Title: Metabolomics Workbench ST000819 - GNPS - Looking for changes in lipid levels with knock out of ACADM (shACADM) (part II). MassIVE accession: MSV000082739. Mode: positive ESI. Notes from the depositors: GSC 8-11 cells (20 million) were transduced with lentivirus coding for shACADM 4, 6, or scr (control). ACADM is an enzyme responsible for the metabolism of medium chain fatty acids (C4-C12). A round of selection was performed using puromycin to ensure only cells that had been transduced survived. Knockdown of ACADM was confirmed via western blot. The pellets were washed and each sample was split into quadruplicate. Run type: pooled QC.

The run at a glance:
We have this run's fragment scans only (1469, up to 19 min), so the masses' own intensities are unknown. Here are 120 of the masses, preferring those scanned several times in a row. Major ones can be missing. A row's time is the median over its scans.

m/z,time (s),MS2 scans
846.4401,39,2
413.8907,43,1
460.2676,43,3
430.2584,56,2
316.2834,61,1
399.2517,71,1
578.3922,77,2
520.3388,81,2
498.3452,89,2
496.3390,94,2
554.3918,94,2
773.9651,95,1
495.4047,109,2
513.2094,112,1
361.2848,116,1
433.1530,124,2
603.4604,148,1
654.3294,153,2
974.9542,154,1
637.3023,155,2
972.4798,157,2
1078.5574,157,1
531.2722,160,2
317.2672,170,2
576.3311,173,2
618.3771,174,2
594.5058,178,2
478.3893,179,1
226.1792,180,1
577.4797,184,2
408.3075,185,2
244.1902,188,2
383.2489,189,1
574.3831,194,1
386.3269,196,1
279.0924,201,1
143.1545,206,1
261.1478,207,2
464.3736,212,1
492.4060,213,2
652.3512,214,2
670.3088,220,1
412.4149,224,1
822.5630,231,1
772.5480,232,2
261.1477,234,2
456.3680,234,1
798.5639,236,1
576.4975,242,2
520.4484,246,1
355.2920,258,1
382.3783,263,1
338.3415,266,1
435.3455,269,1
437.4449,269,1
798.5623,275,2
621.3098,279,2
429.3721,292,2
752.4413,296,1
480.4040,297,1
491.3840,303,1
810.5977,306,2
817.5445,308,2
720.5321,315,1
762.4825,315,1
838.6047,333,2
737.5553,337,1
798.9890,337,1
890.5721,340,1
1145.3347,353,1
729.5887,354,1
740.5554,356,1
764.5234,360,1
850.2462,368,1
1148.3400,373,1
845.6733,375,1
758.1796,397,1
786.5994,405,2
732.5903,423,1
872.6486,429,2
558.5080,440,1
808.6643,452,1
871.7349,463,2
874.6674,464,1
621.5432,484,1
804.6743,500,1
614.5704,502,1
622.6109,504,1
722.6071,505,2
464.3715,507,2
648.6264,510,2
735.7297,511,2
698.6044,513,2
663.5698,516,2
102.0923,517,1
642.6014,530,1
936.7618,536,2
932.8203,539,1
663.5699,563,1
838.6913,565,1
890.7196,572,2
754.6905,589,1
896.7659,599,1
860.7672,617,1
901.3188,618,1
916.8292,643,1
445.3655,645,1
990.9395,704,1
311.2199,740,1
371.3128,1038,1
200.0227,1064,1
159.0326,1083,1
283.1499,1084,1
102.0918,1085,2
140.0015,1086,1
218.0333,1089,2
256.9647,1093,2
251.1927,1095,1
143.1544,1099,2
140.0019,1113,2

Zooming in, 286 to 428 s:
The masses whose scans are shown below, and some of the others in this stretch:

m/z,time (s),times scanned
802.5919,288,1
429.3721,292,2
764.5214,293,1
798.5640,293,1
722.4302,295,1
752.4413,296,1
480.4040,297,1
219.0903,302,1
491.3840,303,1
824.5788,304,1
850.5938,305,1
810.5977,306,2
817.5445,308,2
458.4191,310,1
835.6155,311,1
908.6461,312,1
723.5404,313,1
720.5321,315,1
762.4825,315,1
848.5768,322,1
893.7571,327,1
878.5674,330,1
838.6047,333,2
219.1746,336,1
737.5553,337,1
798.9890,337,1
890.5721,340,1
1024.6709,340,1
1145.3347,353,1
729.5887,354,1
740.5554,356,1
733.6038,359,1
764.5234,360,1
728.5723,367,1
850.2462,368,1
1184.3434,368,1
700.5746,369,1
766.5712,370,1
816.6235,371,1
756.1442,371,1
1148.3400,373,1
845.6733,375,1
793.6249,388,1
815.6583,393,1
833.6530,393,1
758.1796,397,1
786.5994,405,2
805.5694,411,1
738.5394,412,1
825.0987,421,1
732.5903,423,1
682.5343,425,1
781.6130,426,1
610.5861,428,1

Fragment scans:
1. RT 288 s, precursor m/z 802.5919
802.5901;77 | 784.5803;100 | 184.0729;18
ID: Ion C44H85NO9P+, likely [M+H]+ of C44H84NO9P; structure open. Confidence 0.80.
Annotated peaks: 802.5901 = C44H85NO9P+ precursor; 784.5803 = C44H83NO8P+ loss of H2O; 184.0729 = C5H15NO4P+

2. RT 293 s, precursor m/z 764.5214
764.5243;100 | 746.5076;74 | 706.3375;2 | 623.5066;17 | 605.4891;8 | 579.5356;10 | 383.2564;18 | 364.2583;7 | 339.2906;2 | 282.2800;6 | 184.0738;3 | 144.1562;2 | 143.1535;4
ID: Ion C43H75NO8P+, likely [M+H]+ of C43H74NO8P; structure open. Confidence 0.87. Class: Glycerophospholipids.
Annotated peaks: 764.5243 = C43H75NO8P+ precursor; 746.5076 = C43H73NO7P+ loss of H2O; 623.5066 = C41H67O4+; 579.5356 = C37H71O4+; 282.2800 = C18H36NO+; 184.0738 = C5H15NO4P+

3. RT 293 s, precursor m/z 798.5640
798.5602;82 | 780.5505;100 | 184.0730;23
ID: Ion C44H81NO9P+, likely [M+H]+ of C44H80NO9P; structure open. Confidence 0.73.
Annotated peaks: 798.5602 = C44H81NO9P+ precursor; 780.5505 = C44H79NO8P+ loss of H2O; 184.0730 = C5H15NO4P+

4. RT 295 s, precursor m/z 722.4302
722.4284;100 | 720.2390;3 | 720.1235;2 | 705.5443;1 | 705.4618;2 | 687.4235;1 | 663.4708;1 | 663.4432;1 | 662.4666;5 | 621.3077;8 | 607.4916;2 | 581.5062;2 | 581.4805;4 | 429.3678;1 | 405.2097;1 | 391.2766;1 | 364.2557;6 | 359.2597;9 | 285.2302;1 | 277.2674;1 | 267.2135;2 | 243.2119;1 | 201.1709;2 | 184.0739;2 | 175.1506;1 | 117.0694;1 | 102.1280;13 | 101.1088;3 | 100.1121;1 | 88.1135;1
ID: Fragments with one fitting formula: 102.1280 C6H16N+, 100.1121 C6H14N+. No formula scored well. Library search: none.

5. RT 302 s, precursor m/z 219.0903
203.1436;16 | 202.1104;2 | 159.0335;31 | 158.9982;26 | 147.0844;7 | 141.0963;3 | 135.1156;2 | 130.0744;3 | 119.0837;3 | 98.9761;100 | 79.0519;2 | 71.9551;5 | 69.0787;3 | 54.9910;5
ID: Reads as metal adduct ion. Confidence 0.71.

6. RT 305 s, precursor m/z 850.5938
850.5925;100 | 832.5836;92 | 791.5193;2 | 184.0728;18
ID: Likely the lipid PC 40:6;O (C48H84NO9P, [M+H]+). Confidence 0.86.
Annotated peaks: 850.5925 = C48H85NO9P+ precursor; 832.5836 = C48H83NO8P+ loss of H2O; 184.0728 = C5H15NO4P+

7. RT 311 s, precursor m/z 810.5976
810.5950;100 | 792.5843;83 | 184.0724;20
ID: Ion formula probably C46H85NO8P+.

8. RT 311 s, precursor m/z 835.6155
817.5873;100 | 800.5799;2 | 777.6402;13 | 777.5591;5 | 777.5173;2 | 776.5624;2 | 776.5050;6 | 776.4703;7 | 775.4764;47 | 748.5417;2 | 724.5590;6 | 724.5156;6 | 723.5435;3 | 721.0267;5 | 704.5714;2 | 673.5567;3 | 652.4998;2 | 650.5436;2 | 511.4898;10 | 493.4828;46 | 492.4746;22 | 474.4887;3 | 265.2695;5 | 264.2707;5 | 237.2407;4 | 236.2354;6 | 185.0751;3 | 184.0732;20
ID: Tentatively the lipid PC 36:2;O2 (C44H84NO10P, [M+NH4]+). Confidence 0.56.
Annotated peaks: 817.5873 = C44H84NO10P+•; 724.5156 = C37H75NO10P+; 492.4746 = C32H62NO2+; 184.0732 = C5H15NO4P+

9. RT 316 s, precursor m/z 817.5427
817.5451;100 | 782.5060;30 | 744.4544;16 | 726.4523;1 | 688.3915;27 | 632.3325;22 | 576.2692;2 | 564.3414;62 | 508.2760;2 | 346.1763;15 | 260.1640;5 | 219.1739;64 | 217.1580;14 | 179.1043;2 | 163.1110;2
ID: Ion C48H73N4O7+, likely [M+NH4]+ of C48H69N3O7; structure open. Confidence 0.74.
Annotated peaks: 817.5451 = C48H73N4O7+ precursor; 782.5060 = C48H68N3O6+ loss of H2O + NH3; 744.4544 = C44H62N3O7+ loss of C4H11N; 688.3915 = C40H54N3O7+; 632.3325 = C36H46N3O7+; 564.3414 = C33H46N3O5+; 346.1763 = C18H24N3O4+; 260.1640 = C16H22NO2+; 219.1739 = C15H23O+; 217.1580 = C15H21O+
Candidates for C48H69N3O7 [M+NH4]+, with the chance of each: 12% CC(C)(C)c1cc(Cn2c(=O)n(Cc3cc(C(C)(C)C)c(O)c(C(C)(C)C)c3)c(=O)n(C(O)c3cc(C(C)(C)C)c(O)c(C(C)(C)C)c3)c2=O)cc(C(C)(C)C)c1O (in silico); 4% CC(C)(C)c1cc(Cn2c(=O)n(Cc3cc(C(C)(C)C)c(O)c(C(C)(C)C)c3)c(=O)n(Cc3cc(C(C)(C)C)c(O)c(C(C)(C)CO)c3)c2=O)cc(C(C)(C)C)c1O (in silico); 84% something else

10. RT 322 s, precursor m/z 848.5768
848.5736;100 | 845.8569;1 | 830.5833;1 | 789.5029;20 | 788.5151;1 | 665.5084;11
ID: Likely the lipid PC 38:4;O (C46H84NO9P, [M+Na]+). Confidence 0.88.
Annotated peaks: 848.5736 = C46H84NNaO9P+ precursor; 789.5029 = C43H75NaO9P+ loss of C3H9N

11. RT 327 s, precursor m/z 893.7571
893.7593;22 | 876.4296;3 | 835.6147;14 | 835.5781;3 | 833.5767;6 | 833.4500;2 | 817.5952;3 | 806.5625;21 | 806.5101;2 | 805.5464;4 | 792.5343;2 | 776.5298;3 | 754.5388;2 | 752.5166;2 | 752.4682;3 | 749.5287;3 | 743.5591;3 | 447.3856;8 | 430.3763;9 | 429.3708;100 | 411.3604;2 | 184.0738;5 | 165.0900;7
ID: Ion formula probably C58H101O6+. Confidence 0.51.
Annotated peaks: 893.7593 = C58H101O6+ precursor; 447.3856 = C29H51O3+; 429.3708 = C29H49O2+; 165.0900 = C10H13O2+

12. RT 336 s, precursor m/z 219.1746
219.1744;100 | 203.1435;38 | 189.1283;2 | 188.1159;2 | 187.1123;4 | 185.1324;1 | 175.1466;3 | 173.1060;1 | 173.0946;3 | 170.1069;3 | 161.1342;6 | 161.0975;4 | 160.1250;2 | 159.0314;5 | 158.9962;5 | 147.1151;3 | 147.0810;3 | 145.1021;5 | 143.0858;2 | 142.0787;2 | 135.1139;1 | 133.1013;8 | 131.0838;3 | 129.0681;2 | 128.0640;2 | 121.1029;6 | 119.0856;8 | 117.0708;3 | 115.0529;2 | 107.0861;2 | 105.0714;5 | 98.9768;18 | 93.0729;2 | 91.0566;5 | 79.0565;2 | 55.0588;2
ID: Fragments with one fitting formula: 145.1021 C11H13+, 133.1013 C10H13+, 119.0856 C9H11+, 117.0708 C9H9+, 107.0861 C8H11+. No formula scored well. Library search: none.

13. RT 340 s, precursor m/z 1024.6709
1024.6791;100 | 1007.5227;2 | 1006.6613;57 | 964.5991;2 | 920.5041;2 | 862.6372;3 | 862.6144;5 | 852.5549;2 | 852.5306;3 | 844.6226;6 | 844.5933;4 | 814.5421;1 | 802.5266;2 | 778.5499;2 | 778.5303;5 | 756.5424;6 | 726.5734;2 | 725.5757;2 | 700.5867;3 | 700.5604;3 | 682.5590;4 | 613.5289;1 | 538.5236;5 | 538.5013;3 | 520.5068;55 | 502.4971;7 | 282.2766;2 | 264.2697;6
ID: Ion C52H98NO18+, likely [M+H]+ of C52H97NO18; structure open. Confidence 0.97. Class: Sphingolipids.
Annotated peaks: 1024.6791 = C52H98NO18+ precursor; 1006.6613 = C52H96NO17+ loss of H2O; 852.5549 = C39H82NO18+; 852.5306 = C42H78NO16+; 844.6226 = C47H88O12+•; 844.5933 = C49H82NO10+; 778.5303 = C40H76NO13+; 756.5424 = C38H78NO13+; 682.5590 = C40H76NO7+; 502.4971 = C34H64NO+; 264.2697 = C18H34N+
Candidates for C52H97NO18 [M+H]+, with the chance of each: 27% CCCCCCCCCCCCCC=CC(O)C(COC1OC(CO)C(OC2OC(CO)C(OC3OC(CO)C(O)C(O)C3O)C(O)C2O)C(O)C1O)NC(=O)CCCCCCCCCCCCCCC; 7% iGb3Cer d18:1/16:0, CCCCCCCCCCCCCC=CC(O)C(COC1OC(CO)C(OC2OC(CO)C(O)C(OC3OC(CO)C(O)C(O)C3O)C2O)C(O)C1O)NC(=O)CCCCCCCCCCCCCCC; 4% CCCCCCCCCCCCCC=CC(O)C(COC1OC(COC2OC(COC3OC(CO)C(O)C(O)C3O)C(O)C(O)C2O)C(O)C(O)C1O)NC(=O)CCCCCCCCCCCCCCC; 62% something else

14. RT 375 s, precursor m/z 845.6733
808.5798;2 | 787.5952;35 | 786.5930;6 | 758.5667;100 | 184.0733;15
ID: Ion formula probably C47H94N2O8P+.
Annotated peaks: 787.5952 = C43H84N2O8P+ loss of C4H10; 758.5667 = C42H81NO8P+ loss of C5H13N; 184.0733 = C5H15NO4P+

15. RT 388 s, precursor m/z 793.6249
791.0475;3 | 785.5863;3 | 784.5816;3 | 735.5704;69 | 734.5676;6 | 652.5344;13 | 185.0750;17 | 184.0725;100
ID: Tentatively the lipid SM 41:5;O2 (C46H85N2O6P, [M+H]+). Confidence 0.65.
Annotated peaks: 735.5704 = C44H80O6P+ loss of C2H6N2; 184.0725 = C5H15NO4P+

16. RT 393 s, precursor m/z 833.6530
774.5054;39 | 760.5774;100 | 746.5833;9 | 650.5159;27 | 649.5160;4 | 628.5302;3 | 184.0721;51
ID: Likely the lipid SM 44:6;O2 (C49H89N2O6P, [M+H]+). Confidence 0.75.
Annotated peaks: 760.5774 = C46H81O6P+•; 746.5833 = C45H81NO5P+ loss of C4H9NO; 650.5159 = C38H71N2O4P+•

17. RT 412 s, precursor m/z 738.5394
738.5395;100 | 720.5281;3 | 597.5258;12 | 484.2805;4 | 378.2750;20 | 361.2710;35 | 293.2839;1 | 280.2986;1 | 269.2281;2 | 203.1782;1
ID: Composition C42H77NO7P+; not identified further. Confidence 1.00. Class: Glycerophospholipids.
Annotated peaks: 738.5395 = C42H77NO7P+ precursor; 597.5258 = C40H69O3+; 484.2805 = C25H43NO6P+; 378.2750 = C19H41NO4P+

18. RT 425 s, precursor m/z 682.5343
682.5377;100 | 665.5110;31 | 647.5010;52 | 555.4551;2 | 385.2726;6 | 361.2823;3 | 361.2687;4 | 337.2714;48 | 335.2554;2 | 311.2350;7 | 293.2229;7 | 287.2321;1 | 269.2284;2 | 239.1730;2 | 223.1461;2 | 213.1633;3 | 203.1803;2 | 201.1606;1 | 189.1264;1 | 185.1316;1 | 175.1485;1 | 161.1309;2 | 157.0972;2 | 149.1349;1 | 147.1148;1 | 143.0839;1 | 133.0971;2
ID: Losses from the precursor: NH3 to 665.5110, H2O + NH3 to 647.5010. No formula scored well. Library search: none.

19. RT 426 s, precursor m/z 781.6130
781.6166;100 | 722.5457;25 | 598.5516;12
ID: Ion C43H87N2NaO6P+, likely [M+Na]+ of C43H87N2O6P; structure open. Confidence 0.95. Class: Sphingolipids.
Annotated peaks: 781.6166 = C43H87N2NaO6P+ precursor; 722.5457 = C40H78NNaO6P+ loss of C3H9N; 598.5516 = C38H73NNaO2+

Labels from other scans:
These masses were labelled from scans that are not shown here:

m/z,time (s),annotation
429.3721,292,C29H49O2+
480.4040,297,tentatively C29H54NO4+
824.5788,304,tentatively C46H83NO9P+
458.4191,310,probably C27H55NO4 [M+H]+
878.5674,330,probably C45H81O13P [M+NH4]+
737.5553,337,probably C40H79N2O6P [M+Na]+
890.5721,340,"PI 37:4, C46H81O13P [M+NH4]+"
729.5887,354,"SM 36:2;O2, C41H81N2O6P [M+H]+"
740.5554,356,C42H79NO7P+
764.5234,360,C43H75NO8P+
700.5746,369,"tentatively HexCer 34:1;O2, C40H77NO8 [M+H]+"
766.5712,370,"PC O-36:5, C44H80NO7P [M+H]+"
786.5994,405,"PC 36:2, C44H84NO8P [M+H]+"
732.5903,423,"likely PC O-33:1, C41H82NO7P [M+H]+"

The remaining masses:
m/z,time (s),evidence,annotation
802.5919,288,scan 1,probably C44H84NO9P [M+H]+
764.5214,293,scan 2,probably C43H74NO8P [M+H]+
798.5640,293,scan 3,probably C44H80NO9P [M+H]+
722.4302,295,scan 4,unlabelled
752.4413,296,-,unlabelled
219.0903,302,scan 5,probably a metal adduct ion
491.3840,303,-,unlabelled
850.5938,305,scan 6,"likely PC 40:6;O, C48H84NO9P [M+H]+"
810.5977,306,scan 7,tentatively C46H85NO8P+
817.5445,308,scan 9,probably C48H69N3O7 [M+NH4]+
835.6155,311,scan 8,"tentatively PC 36:2;O2, C44H84NO10P [M+NH4]+"
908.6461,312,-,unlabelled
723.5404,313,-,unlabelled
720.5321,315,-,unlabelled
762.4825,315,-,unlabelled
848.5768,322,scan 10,"likely PC 38:4;O, C46H84NO9P [M+Na]+"
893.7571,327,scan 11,tentatively C58H101O6+
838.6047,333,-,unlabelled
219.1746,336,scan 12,unlabelled
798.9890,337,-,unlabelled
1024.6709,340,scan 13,probably C52H97NO18 [M+H]+
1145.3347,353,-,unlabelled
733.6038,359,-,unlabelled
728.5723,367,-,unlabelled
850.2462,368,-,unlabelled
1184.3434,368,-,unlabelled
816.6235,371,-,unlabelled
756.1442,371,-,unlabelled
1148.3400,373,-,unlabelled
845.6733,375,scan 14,tentatively C47H94N2O8P+
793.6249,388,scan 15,"tentatively SM 41:5;O2, C46H85N2O6P [M+H]+"
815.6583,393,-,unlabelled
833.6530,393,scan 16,"likely SM 44:6;O2, C49H89N2O6P [M+H]+"
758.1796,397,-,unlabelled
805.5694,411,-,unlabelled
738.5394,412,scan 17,C42H77NO7P+
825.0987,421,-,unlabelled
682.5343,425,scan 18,unlabelled
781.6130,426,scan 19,probably C43H87N2O6P [M+Na]+
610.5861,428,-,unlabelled